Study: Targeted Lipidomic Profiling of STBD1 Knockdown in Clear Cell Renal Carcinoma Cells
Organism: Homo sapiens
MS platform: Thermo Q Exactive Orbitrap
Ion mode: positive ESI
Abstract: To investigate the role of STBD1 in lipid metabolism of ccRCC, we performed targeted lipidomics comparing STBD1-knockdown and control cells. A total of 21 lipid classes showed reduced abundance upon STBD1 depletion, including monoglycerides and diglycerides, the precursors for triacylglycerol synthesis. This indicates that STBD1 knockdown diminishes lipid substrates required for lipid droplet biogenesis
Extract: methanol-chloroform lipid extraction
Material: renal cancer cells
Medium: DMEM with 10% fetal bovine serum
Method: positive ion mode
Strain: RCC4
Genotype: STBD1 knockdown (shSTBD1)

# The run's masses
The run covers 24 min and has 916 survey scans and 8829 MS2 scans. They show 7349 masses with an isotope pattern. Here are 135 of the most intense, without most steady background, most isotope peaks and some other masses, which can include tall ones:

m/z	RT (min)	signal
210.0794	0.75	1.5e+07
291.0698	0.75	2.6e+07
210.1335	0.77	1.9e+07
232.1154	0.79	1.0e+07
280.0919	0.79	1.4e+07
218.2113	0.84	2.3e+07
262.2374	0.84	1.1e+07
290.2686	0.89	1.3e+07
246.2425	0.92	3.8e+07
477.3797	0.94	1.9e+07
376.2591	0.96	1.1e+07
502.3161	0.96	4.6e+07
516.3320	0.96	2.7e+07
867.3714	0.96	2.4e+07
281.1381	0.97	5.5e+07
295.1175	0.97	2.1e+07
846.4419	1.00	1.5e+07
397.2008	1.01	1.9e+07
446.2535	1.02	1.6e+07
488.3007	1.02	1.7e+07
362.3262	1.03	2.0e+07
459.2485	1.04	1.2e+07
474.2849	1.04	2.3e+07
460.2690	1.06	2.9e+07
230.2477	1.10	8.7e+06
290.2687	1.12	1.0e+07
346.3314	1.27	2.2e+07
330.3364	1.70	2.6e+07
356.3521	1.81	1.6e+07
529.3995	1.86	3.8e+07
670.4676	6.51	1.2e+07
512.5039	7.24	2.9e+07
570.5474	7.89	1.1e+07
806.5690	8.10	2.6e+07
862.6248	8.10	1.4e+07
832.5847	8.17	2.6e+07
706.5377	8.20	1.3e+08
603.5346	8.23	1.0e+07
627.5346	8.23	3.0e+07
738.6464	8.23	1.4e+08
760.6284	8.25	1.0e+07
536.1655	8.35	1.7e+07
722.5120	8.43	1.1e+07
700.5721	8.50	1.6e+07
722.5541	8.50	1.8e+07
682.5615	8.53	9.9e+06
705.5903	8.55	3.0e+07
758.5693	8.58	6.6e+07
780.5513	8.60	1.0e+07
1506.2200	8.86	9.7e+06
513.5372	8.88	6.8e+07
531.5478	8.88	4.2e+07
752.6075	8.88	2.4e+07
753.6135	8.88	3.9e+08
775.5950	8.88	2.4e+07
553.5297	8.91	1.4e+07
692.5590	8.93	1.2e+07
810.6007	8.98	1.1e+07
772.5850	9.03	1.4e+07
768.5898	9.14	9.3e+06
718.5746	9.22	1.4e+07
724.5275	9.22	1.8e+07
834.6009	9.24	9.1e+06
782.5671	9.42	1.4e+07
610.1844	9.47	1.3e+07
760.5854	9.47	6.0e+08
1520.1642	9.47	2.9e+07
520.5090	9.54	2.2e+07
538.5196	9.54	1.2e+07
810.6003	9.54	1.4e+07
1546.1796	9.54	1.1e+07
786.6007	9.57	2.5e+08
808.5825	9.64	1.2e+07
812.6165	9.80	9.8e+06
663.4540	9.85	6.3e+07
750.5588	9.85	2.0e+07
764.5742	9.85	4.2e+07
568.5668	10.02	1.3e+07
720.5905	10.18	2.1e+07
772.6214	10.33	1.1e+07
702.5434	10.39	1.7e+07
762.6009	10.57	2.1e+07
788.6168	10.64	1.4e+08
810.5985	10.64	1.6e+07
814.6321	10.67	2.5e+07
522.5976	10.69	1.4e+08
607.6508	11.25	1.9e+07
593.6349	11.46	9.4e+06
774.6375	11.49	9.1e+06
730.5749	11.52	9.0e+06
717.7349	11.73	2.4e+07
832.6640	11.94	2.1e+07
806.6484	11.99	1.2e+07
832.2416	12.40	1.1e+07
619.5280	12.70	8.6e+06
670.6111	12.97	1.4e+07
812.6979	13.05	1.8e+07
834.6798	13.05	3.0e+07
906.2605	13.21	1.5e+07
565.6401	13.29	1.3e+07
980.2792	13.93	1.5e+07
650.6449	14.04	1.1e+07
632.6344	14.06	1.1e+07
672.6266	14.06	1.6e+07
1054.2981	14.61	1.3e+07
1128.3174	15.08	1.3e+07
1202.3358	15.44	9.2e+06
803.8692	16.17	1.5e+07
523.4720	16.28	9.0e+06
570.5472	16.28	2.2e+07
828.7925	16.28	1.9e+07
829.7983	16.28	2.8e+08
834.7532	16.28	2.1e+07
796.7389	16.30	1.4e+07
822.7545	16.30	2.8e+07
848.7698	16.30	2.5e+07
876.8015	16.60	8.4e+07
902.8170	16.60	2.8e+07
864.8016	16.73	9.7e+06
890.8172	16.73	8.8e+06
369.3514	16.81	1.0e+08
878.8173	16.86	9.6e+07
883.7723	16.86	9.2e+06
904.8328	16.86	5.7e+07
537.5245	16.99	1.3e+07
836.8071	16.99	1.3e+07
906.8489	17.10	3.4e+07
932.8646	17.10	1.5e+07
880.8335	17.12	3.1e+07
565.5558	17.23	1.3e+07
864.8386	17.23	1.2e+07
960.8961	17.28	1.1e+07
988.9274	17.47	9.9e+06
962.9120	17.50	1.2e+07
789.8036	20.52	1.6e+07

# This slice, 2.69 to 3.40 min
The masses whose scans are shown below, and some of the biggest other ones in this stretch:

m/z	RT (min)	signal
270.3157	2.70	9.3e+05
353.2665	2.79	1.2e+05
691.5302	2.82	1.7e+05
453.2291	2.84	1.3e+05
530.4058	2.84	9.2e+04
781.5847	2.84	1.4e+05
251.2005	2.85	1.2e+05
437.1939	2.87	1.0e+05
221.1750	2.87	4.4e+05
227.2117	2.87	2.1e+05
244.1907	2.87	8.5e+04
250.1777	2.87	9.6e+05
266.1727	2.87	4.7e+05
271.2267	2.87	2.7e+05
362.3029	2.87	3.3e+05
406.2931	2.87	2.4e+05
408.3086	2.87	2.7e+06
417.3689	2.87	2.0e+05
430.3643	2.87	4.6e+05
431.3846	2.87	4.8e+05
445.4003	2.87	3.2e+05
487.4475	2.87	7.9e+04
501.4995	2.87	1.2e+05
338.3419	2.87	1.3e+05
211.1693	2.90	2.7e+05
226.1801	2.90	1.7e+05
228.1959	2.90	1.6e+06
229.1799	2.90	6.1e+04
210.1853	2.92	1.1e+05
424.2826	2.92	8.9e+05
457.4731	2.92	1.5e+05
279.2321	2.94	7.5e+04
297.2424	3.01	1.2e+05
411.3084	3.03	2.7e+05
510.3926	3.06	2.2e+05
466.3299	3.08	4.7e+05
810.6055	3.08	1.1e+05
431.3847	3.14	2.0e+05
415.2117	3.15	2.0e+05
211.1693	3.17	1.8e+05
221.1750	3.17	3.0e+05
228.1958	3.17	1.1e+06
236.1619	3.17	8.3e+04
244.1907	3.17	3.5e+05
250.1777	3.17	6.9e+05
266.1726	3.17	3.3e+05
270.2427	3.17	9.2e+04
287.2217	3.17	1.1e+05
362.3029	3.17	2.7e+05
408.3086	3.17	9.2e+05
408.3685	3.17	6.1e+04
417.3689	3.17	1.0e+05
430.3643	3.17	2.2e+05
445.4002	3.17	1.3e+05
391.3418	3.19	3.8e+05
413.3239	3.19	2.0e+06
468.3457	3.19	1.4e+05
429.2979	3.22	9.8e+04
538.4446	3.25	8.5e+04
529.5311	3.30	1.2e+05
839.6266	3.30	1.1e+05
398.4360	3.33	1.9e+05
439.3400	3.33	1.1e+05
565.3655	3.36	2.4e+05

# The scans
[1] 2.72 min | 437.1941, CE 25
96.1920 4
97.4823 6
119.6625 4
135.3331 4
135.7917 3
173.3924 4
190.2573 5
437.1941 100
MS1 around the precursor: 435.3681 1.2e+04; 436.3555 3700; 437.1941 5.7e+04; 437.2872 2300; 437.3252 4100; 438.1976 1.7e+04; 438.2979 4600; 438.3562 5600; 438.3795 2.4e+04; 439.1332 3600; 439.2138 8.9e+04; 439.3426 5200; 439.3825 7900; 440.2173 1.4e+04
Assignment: Tentative composition C24H30NaO6+. This ion alone may not settle the call.

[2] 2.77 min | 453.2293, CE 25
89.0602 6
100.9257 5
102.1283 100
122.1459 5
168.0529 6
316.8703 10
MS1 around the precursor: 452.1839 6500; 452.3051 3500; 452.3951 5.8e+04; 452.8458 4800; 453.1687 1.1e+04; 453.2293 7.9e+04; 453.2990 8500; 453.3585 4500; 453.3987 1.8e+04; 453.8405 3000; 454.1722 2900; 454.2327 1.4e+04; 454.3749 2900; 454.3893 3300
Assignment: By mass alone: 102.1283 C6H16N+, 89.0602 C4H9O2+.

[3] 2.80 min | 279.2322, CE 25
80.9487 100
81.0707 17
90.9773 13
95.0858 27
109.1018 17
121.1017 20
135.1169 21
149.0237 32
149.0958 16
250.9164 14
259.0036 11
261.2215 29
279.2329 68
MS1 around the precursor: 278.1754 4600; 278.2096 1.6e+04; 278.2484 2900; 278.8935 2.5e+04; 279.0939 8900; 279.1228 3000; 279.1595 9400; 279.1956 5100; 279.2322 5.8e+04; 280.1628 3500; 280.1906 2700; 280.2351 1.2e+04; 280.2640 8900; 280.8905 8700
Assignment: Tentative composition C18H31O2+. This scan alone may not settle the call. The spectrum may be mixed.

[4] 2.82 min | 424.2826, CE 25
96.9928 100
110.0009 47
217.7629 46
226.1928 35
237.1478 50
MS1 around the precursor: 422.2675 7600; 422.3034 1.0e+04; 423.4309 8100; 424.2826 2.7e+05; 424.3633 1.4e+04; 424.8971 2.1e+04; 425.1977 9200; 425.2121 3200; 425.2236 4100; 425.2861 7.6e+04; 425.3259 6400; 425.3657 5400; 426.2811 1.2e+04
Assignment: Tentative composition C20H43NO6P+.
Peak assignments:
110.0009 CH5NO3P+
96.9928 C4HO3+

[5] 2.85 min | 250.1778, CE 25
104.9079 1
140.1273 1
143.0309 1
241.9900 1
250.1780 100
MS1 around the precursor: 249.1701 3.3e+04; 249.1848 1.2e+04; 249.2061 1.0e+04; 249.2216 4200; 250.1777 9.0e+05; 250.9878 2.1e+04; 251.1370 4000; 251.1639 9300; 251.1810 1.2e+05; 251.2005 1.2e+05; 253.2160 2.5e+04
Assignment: Composition C13H25NNaO2+; not identified further. This ion alone may not settle the call.

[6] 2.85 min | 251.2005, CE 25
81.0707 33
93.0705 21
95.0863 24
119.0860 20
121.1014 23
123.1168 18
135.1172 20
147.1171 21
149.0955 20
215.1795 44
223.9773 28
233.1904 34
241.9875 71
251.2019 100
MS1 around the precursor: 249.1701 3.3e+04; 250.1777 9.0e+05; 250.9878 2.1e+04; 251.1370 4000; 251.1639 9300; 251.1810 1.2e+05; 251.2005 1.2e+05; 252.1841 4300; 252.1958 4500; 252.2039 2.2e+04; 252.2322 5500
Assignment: Composition C16H27O2+; not identified further. The spectrum may be mixed.
Peak assignments:
251.2019 C16H27O2+ precursor
233.1904 C16H25O+ loss of H2O
215.1795 C16H23+ loss of 2 H2O
147.1171 C11H15+
135.1172 C10H15+
123.1168 C9H15+
121.1014 C9H13+
119.0860 C9H11+
95.0863 C7H11+
93.0705 C7H9+
81.0707 C6H9+

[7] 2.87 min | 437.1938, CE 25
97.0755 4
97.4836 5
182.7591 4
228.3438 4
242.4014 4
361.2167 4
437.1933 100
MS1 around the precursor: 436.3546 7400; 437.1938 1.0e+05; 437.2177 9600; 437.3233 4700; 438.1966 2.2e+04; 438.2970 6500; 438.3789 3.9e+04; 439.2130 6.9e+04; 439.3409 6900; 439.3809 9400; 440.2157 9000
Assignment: Tentative composition C24H30NaO6+. This ion alone may not settle the call.

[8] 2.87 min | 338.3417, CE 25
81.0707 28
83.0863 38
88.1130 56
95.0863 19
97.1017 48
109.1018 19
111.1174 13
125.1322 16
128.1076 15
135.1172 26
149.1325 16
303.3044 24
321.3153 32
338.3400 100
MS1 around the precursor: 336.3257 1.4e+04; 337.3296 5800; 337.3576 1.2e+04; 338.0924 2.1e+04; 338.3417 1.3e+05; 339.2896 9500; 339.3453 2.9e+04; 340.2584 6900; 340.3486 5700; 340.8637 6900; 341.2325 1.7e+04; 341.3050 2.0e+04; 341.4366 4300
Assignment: By mass alone: 135.1172 C10H15+, 128.1076 C7H14NO+, 111.1174 C8H15+, 109.1018 C8H13+, 97.1017 C7H13+, 95.0863 C7H11+, 83.0863 C6H11+, 81.0707 C6H9+.

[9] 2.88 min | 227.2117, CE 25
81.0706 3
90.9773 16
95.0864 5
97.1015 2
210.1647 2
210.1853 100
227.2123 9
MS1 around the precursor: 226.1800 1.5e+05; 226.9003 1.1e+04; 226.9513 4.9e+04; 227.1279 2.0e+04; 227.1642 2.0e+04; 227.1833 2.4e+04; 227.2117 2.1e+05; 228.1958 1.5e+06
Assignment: C13H27N2O+; most likely C13H26N2O as [M+H]+. No structure assigned.
Peak assignments:
227.2123 C13H27N2O+ precursor
210.1853 C13H24NO+ loss of NH3
95.0864 C7H11+

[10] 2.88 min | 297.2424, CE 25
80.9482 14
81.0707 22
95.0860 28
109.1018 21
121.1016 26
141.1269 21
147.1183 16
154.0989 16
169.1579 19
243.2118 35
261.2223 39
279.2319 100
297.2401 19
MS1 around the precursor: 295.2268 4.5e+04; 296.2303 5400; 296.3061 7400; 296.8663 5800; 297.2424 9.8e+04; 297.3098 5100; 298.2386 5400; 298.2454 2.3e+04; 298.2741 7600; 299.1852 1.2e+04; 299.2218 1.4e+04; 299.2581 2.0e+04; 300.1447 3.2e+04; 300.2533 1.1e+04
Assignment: Composition C18H33O3+; not identified further.
Peak assignments:
261.2223 C18H29O+ loss of 2 H2O
243.2118 C18H27+ loss of 3 H2O
147.1183 C11H15+
121.1016 C9H13+
109.1018 C8H13+
95.0860 C7H11+
81.0707 C6H9+

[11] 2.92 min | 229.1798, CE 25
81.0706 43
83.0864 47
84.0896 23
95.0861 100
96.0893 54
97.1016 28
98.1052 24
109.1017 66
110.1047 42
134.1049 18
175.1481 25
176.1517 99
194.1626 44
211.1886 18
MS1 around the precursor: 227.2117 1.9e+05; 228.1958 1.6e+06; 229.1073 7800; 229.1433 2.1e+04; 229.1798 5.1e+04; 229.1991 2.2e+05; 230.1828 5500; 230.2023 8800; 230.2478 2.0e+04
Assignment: C13H25O3+; most likely C13H24O3 as [M+H]+. No structure assigned. The spectrum may be mixed.

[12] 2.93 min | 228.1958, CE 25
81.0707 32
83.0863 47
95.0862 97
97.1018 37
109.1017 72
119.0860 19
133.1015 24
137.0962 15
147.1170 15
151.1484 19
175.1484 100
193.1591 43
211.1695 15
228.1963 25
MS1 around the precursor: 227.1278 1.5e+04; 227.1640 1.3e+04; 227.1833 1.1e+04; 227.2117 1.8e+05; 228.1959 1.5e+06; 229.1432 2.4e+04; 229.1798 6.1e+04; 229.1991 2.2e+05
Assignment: Composition C13H26NO2+; not identified further.
Peak assignments:
228.1963 C13H26NO2+ precursor
211.1695 C13H23O2+ loss of NH3
193.1591 C13H21O+ loss of H2O + NH3
175.1484 C13H19+ loss of 2 H2O + NH3
151.1484 C11H19+ loss of C2H7NO2
147.1170 C11H15+
133.1015 C10H13+
119.0860 C9H11+
109.1017 C8H13+
97.1018 C7H13+
95.0862 C7H11+
83.0863 C6H11+
81.0707 C6H9+

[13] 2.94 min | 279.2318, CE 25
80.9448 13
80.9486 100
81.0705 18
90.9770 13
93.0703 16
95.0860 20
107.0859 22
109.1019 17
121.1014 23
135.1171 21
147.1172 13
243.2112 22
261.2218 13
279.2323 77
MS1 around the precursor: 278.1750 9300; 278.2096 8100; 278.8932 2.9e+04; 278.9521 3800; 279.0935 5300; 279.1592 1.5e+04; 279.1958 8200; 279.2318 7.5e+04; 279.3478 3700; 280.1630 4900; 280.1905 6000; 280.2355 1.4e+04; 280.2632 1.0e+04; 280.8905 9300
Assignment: Composition C18H31O2+; not identified further.
Peak assignments:
279.2323 C18H31O2+ precursor
261.2218 C18H29O+ loss of H2O
243.2112 C18H27+ loss of 2 H2O
147.1172 C11H15+
135.1171 C10H15+
121.1014 C9H13+
109.1019 C8H13+
107.0859 C8H11+
95.0860 C7H11+
93.0703 C7H9+
81.0705 C6H9+

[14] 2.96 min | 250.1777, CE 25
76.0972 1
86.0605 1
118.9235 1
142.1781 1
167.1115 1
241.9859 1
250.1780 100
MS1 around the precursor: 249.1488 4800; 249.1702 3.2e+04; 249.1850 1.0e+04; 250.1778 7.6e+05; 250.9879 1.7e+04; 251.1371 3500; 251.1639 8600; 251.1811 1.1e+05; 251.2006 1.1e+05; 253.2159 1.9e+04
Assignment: Comes out with scan 12, and together they fit one molecule, C13H25NO2, as [M+H]+ there and [M+Na]+ here. The ion is then C13H25NNaO2+.

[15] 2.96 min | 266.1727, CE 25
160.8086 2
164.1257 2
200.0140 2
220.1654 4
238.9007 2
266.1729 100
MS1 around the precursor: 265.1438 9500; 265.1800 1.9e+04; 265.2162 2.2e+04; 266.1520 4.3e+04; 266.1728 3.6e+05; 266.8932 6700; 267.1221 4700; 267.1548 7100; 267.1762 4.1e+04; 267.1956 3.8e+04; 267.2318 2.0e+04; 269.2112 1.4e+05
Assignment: Composition C13H25NNaO3+; not identified further. This ion alone may not settle the call.

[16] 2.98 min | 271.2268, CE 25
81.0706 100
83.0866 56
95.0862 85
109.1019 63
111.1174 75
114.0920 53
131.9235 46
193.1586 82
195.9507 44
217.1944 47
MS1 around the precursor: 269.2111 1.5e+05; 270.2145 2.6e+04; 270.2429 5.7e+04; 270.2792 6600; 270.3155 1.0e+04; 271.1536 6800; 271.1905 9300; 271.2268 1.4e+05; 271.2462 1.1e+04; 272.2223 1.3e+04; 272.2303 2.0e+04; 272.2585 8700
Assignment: Tentative composition C16H31O3+.
Candidates for C16H30O3 [M+H]+, with the chance of each:
6-[(1S)-1-hydroxyundecyl]oxan-2-one, CCCCCCCCCCC(O)C1CCCC(=O)O1 (0.11)
other (0.89)
Peak assignments:
111.1174 C8H15+
109.1019 C8H13+
95.0862 C7H11+
83.0866 C6H11+
81.0706 C6H9+

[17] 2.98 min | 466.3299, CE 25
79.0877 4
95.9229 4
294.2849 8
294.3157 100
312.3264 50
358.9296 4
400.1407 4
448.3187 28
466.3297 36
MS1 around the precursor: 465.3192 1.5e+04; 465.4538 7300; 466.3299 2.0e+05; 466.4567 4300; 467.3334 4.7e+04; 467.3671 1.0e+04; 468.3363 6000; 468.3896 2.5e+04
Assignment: Composition C23H49NO6P+; not identified further.

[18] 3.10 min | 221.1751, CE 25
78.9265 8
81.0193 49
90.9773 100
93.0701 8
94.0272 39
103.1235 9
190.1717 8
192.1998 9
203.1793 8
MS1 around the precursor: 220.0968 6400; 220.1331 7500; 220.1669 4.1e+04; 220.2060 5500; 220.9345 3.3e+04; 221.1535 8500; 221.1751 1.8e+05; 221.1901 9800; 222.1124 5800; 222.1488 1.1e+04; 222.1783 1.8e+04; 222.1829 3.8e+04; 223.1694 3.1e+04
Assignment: By mass alone: 103.1235 C5H15N2+.

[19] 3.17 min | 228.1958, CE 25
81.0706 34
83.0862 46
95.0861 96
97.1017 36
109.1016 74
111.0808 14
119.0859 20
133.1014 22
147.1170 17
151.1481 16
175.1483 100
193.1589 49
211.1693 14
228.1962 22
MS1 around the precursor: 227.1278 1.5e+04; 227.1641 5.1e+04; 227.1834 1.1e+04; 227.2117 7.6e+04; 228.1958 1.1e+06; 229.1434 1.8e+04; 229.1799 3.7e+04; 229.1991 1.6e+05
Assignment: Composition C13H26NO2+; not identified further. Likely class: Fatty Acyls.
Peak assignments:
228.1962 C13H26NO2+ precursor
193.1589 C13H21O+ loss of H2O + NH3
175.1483 C13H19+ loss of 2 H2O + NH3
151.1481 C11H19+ loss of C2H7NO2
147.1170 C11H15+
133.1014 C10H13+
119.0859 C9H11+
111.0808 C7H11O+
109.1016 C8H13+
97.1017 C7H13+
95.0861 C7H11+
83.0862 C6H11+
81.0706 C6H9+

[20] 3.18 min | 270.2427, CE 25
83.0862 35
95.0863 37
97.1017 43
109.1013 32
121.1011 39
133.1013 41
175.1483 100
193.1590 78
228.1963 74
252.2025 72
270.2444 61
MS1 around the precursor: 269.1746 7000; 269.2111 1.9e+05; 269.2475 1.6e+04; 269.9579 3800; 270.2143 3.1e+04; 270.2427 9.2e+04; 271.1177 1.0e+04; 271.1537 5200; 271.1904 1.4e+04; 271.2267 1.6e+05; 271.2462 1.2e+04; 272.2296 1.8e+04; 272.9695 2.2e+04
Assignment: Composition C16H32NO2+; not identified further.
Peak assignments:
270.2444 C16H32NO2+ precursor
228.1963 C13H26NO2+ loss of C3H6
193.1590 C13H21O+
175.1483 C13H19+
133.1013 C10H13+
121.1011 C9H13+
109.1013 C8H13+
97.1017 C7H13+
95.0863 C7H11+
83.0862 C6H11+

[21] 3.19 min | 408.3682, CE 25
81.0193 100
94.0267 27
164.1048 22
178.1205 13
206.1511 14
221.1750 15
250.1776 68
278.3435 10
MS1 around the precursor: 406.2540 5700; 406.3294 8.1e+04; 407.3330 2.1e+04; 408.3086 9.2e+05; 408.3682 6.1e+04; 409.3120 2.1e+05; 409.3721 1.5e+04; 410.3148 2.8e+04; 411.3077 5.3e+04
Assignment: C22H50NO5+; most likely C22H46O5 as [M+NH4]+. No structure assigned. The spectrum may be mixed.
Candidates for C22H46O5 [M+NH4]+, with the chance of each:
2-[2-[2-(2-tetradecoxyethoxy)ethoxy]ethoxy]ethanol, CCCCCCCCCCCCCCOCCOCCOCCOCCO (0.41)
other (0.59)
Peak assignments:
221.1750 C11H25O4+

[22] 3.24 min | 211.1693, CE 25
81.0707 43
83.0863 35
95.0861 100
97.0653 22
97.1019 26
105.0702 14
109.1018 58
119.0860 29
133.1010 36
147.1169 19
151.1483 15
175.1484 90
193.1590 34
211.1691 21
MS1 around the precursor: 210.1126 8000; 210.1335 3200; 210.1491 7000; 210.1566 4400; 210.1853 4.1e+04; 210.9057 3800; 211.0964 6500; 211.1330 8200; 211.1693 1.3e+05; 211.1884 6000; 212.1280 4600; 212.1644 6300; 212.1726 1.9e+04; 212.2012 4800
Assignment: Elutes with scan 19, and together they fit one molecule, C13H25NO2, as [M+H]+ there and [M+H-NH3]+ here. That would make the ion C13H23O2+.
Peak assignments:
211.1691 C13H23O2+ precursor
193.1590 C13H21O+ loss of H2O
175.1484 C13H19+ loss of 2 H2O
151.1483 C11H19+ loss of C2H4O2
147.1169 C11H15+
133.1010 C10H13+
109.1018 C8H13+
105.0702 C8H9+
97.1019 C7H13+
97.0653 C6H9O+
95.0861 C7H11+
83.0863 C6H11+
81.0707 C6H9+

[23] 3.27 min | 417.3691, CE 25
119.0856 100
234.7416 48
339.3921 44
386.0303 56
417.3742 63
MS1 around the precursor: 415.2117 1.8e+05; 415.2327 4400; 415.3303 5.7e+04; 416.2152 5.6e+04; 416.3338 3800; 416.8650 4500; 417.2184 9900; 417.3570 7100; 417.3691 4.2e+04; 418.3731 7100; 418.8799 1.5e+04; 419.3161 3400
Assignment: Tentative composition C26H50NaO2+. This ion alone may not settle the call.

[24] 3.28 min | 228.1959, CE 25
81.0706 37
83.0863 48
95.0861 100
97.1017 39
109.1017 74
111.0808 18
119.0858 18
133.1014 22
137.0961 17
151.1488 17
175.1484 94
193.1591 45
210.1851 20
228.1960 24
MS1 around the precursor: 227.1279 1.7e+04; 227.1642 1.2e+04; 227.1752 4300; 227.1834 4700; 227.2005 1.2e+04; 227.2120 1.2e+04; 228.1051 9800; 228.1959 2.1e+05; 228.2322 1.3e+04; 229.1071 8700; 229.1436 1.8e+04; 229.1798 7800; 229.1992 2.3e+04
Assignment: Composition C13H26NO2+; not identified further. Likely class: Fatty Acyls.
Peak assignments:
228.1960 C13H26NO2+ precursor
193.1591 C13H21O+ loss of H2O + NH3
175.1484 C13H19+ loss of 2 H2O + NH3
151.1488 C11H19+ loss of C2H7NO2
133.1014 C10H13+
119.0858 C9H11+
111.0808 C7H11O+
109.1017 C8H13+
97.1017 C7H13+
95.0861 C7H11+
83.0863 C6H11+
81.0706 C6H9+

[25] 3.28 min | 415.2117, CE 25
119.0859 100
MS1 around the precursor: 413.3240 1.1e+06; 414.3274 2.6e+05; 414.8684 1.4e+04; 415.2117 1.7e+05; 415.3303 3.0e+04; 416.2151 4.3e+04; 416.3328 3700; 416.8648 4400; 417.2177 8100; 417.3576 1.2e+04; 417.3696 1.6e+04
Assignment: Composition C24H31O6+; not identified further.
Peak assignments:
119.0859 C9H11+

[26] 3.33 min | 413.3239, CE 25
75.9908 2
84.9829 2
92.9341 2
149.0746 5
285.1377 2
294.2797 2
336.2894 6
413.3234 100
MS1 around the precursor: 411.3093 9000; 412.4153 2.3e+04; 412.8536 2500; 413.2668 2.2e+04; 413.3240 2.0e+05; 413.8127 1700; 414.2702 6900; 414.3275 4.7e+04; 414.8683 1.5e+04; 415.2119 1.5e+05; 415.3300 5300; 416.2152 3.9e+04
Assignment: Appears at about the same time as scan 21, and the two masses fit one molecule, C22H46O5, as [M+NH4]+ there and [M+Na]+ here. So this ion is probably C22H46NaO5+.

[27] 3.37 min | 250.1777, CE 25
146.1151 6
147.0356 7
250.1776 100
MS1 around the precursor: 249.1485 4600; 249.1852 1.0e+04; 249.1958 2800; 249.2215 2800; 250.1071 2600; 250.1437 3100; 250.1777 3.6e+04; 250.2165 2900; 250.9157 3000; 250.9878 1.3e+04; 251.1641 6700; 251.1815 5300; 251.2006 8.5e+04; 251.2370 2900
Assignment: Appears at about the same time as scan 19, and together they fit one molecule, C13H25NO2, as [M+H]+ there and [M+Na]+ here. So this ion is probably C13H25NNaO2+.

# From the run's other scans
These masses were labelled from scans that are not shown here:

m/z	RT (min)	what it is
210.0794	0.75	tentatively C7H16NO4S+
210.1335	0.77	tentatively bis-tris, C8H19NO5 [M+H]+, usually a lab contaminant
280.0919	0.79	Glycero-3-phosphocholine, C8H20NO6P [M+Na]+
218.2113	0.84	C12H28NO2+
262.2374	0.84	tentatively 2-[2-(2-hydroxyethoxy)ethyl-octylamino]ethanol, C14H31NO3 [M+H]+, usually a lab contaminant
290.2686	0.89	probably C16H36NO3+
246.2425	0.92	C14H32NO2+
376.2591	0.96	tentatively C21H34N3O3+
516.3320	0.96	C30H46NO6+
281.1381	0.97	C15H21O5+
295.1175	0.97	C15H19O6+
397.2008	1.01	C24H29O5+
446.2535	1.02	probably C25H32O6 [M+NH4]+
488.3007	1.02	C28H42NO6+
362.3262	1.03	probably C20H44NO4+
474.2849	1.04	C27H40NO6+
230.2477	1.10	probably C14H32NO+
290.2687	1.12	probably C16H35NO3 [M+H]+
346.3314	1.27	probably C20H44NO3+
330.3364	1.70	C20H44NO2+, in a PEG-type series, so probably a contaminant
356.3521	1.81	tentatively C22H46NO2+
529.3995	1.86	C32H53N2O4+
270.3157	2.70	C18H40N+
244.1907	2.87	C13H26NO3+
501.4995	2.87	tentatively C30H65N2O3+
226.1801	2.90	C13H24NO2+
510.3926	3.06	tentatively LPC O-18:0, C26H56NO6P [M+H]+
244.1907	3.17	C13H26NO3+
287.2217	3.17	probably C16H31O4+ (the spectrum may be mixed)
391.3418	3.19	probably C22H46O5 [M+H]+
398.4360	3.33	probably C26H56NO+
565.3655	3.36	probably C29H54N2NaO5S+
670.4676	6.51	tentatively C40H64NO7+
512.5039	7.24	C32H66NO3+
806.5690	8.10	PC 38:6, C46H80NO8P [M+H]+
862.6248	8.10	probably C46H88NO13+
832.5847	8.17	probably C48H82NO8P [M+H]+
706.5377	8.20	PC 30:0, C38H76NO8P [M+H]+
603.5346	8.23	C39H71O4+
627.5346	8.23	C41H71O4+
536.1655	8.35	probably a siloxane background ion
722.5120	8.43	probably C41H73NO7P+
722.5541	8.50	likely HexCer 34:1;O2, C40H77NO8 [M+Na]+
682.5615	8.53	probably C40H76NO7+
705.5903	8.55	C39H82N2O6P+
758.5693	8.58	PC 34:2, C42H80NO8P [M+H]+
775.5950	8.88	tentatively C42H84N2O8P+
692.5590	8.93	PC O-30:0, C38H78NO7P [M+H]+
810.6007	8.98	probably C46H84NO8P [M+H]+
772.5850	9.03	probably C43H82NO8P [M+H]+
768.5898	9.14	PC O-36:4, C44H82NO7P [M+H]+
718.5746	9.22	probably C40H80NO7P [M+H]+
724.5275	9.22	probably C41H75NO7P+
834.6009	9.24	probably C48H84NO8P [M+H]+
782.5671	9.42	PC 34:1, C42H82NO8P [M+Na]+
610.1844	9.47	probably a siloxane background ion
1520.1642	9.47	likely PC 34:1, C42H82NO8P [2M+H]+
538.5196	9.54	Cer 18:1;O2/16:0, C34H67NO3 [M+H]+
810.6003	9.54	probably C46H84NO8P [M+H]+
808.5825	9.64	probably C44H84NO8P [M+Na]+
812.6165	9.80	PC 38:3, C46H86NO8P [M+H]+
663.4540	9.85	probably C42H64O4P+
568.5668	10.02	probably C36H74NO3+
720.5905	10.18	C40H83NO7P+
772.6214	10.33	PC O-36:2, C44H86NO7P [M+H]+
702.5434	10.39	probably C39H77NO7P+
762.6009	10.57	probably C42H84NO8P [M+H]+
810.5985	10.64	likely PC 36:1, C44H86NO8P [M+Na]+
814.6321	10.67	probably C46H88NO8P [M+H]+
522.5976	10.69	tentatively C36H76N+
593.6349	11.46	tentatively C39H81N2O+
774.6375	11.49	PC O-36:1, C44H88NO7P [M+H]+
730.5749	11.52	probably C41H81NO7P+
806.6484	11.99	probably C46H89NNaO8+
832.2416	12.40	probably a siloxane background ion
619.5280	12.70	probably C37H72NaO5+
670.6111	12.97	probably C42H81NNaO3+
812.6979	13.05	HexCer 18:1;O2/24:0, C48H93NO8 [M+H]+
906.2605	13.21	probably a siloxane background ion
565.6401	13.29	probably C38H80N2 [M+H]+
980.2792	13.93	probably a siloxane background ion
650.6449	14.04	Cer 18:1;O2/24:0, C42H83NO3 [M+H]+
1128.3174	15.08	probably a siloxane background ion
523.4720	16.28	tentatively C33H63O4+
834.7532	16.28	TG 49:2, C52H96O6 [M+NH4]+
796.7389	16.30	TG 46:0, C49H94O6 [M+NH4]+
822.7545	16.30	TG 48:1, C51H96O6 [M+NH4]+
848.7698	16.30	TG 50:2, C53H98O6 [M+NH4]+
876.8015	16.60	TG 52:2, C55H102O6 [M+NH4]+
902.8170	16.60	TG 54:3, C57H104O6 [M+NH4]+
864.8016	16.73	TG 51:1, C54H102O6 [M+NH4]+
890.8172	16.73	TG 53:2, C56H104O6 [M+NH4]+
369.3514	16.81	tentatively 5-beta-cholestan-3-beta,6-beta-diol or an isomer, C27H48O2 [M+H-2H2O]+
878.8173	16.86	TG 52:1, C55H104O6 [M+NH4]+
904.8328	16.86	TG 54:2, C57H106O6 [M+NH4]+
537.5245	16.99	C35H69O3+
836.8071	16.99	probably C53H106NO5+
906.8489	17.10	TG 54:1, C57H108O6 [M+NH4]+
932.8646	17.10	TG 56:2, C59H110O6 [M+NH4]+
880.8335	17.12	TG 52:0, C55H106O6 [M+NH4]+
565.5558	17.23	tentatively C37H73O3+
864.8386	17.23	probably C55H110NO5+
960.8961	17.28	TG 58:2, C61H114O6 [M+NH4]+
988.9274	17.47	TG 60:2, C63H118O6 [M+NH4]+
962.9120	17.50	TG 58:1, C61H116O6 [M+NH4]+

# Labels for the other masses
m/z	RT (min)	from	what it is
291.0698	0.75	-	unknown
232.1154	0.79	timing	probably [M+Na]+ of the molecule that gives 210.1335 (tentatively bis-tris), usually a lab contaminant
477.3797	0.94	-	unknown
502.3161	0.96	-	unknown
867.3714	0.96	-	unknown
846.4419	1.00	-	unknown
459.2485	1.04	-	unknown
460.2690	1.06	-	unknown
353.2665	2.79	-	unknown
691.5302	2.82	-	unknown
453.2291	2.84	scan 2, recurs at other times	unknown (perhaps background, or a peak's tail)
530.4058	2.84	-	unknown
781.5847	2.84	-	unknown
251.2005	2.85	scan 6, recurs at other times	C16H27O2+ (the spectrum may be mixed) (perhaps background, or a peak's tail)
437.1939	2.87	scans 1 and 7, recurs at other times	tentatively C24H30NaO6+ (perhaps background, or a peak's tail)
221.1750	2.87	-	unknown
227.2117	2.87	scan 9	probably C13H26N2O [M+H]+
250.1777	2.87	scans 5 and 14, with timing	probably [M+Na]+ of the molecule that gives 228.1959 (C13H25NO2)
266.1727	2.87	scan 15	probably C13H25NNaO3+
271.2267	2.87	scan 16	tentatively C16H31O3+
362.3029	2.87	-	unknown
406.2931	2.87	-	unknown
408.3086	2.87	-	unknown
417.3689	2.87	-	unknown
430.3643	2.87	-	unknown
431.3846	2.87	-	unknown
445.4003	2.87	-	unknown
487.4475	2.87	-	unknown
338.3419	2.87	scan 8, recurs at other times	unknown (perhaps background, or a peak's tail)
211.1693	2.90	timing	probably [M+H-NH3]+ of the molecule that gives 228.1959 (C13H25NO2)
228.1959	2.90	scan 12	C13H26NO2+, which with 250.1777, 210.1853 and 211.1693 fits [M+H]+ of C13H25NO2
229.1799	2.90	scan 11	probably C13H24O3 [M+H]+ (the spectrum may be mixed)
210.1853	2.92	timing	probably [M+H-H2O]+ of the molecule that gives 228.1959 (C13H25NO2)
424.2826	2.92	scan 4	tentatively C20H43NO6P+
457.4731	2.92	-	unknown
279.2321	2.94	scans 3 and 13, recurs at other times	tentatively C18H31O2+ (the spectrum may be mixed) (perhaps background, or a peak's tail)
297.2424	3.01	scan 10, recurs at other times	C18H33O3+ (perhaps background, or a peak's tail)
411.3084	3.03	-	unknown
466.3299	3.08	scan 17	probably C23H49NO6P+
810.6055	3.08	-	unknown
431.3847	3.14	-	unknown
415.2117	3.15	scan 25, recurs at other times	C24H31O6+ (perhaps background, or a peak's tail)
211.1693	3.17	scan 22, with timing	probably [M+H-NH3]+ of the molecule that gives 228.1958 (C13H25NO2)
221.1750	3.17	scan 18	unknown
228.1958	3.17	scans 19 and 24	C13H26NO2+, which with 250.1777 and 211.1693 fits [M+H]+ of C13H25NO2
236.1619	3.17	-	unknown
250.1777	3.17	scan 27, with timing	probably [M+Na]+ of the molecule that gives 228.1958 (C13H25NO2)
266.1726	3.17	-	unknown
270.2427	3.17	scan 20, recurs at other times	C16H32NO2+ (perhaps background, or a peak's tail)
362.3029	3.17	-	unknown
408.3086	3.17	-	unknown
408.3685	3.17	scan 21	probably C22H46O5 [M+NH4]+ (the spectrum may be mixed)
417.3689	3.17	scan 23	tentatively C26H50NaO2+
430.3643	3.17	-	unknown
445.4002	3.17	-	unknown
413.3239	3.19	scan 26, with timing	probably [M+Na]+ of the molecule that gives 408.3685 (C22H46O5)
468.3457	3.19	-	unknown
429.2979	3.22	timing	probably [M+K]+ of the molecule that gives 408.3685 (C22H46O5)
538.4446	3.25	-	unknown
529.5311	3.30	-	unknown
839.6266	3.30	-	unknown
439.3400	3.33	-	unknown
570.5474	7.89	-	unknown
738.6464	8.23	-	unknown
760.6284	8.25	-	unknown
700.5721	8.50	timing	probably [M+H]+ of the molecule that gives 722.5541 (likely HexCer 34:1;O2)
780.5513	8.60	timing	probably [M+Na]+ of the molecule that gives 758.5693 (PC 34:2)
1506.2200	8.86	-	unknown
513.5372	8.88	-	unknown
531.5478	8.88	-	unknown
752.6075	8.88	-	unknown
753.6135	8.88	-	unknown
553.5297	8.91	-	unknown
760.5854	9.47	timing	probably [M+H]+ of the molecule that gives 782.5671 (PC 34:1)
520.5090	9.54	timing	probably [M+H-H2O]+ of the molecule that gives 538.5196 (Cer 18:1;O2/16:0)
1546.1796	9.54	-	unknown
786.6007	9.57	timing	probably [M+H]+ of the molecule that gives 808.5825 (C44H84NO8P)
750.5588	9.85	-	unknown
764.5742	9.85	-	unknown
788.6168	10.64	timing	probably [M+H]+ of the molecule that gives 810.5985 (likely PC 36:1)
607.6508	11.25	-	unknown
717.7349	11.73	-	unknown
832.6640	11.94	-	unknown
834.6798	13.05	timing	probably [M+Na]+ of the molecule that gives 812.6979 (HexCer 18:1;O2/24:0)
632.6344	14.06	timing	probably [M+H-H2O]+ of the molecule that gives 650.6449 (Cer 18:1;O2/24:0)
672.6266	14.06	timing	probably [M+Na]+ of the molecule that gives 650.6449 (Cer 18:1;O2/24:0)
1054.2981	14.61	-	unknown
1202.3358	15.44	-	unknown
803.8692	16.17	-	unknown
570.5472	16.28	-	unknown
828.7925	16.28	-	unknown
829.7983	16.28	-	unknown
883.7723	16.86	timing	probably [M+Na]+ of the molecule that gives 878.8173 (TG 52:1)
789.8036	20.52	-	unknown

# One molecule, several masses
- At 0.77 min, 2 masses probably come from one molecule, tentatively bis-tris (C8H19NO5), usually a lab contaminant: 210.1335 [M+H]+ and 232.1154 [M+Na]+.
- At 2.90 min, 4 masses probably come from one molecule, C13H25NO2: 228.1959 [M+H]+, 250.1777 [M+Na]+, 210.1853 [M+H-H2O]+ and 211.1693 [M+H-NH3]+.
- At 3.17 min, 3 masses probably come from one molecule, C22H46O5: 408.3685 [M+NH4]+, 413.3239 [M+Na]+ and 429.2979 [M+K]+.
- At 3.17 min, 3 masses probably come from one molecule, C13H25NO2: 228.1958 [M+H]+, 250.1777 [M+Na]+ and 211.1693 [M+H-NH3]+.
- At 8.50 min, 2 masses probably come from one molecule, likely HexCer 34:1;O2 (C40H77NO8): 722.5541 [M+Na]+ and 700.5721 [M+H]+.
- At 8.58 min, 2 masses probably come from one molecule, PC 34:2 (C42H80NO8P): 758.5693 [M+H]+ and 780.5513 [M+Na]+.
- At 9.42 min, 2 masses probably come from one molecule, PC 34:1 (C42H82NO8P): 782.5671 [M+Na]+ and 760.5854 [M+H]+.
- At 9.54 min, 2 masses probably come from one molecule, Cer 18:1;O2/16:0 (C34H67NO3): 538.5196 [M+H]+ and 520.5090 [M+H-H2O]+.
- At 9.64 min, 2 masses probably come from one molecule, C44H84NO8P: 808.5825 [M+Na]+ and 786.6007 [M+H]+.
- At 10.64 min, 2 masses probably come from one molecule, likely PC 36:1 (C44H86NO8P): 810.5985 [M+Na]+ and 788.6168 [M+H]+.
- At 13.05 min, 2 masses probably come from one molecule, HexCer 18:1;O2/24:0 (C48H93NO8): 812.6979 [M+H]+ and 834.6798 [M+Na]+.
- At 14.04 min, 3 masses probably come from one molecule, Cer 18:1;O2/24:0 (C42H83NO3): 650.6449 [M+H]+, 672.6266 [M+Na]+ and 632.6344 [M+H-H2O]+.
- At 16.86 min, 2 masses probably come from one molecule, TG 52:1 (C55H104O6): 878.8173 [M+NH4]+ and 883.7723 [M+Na]+.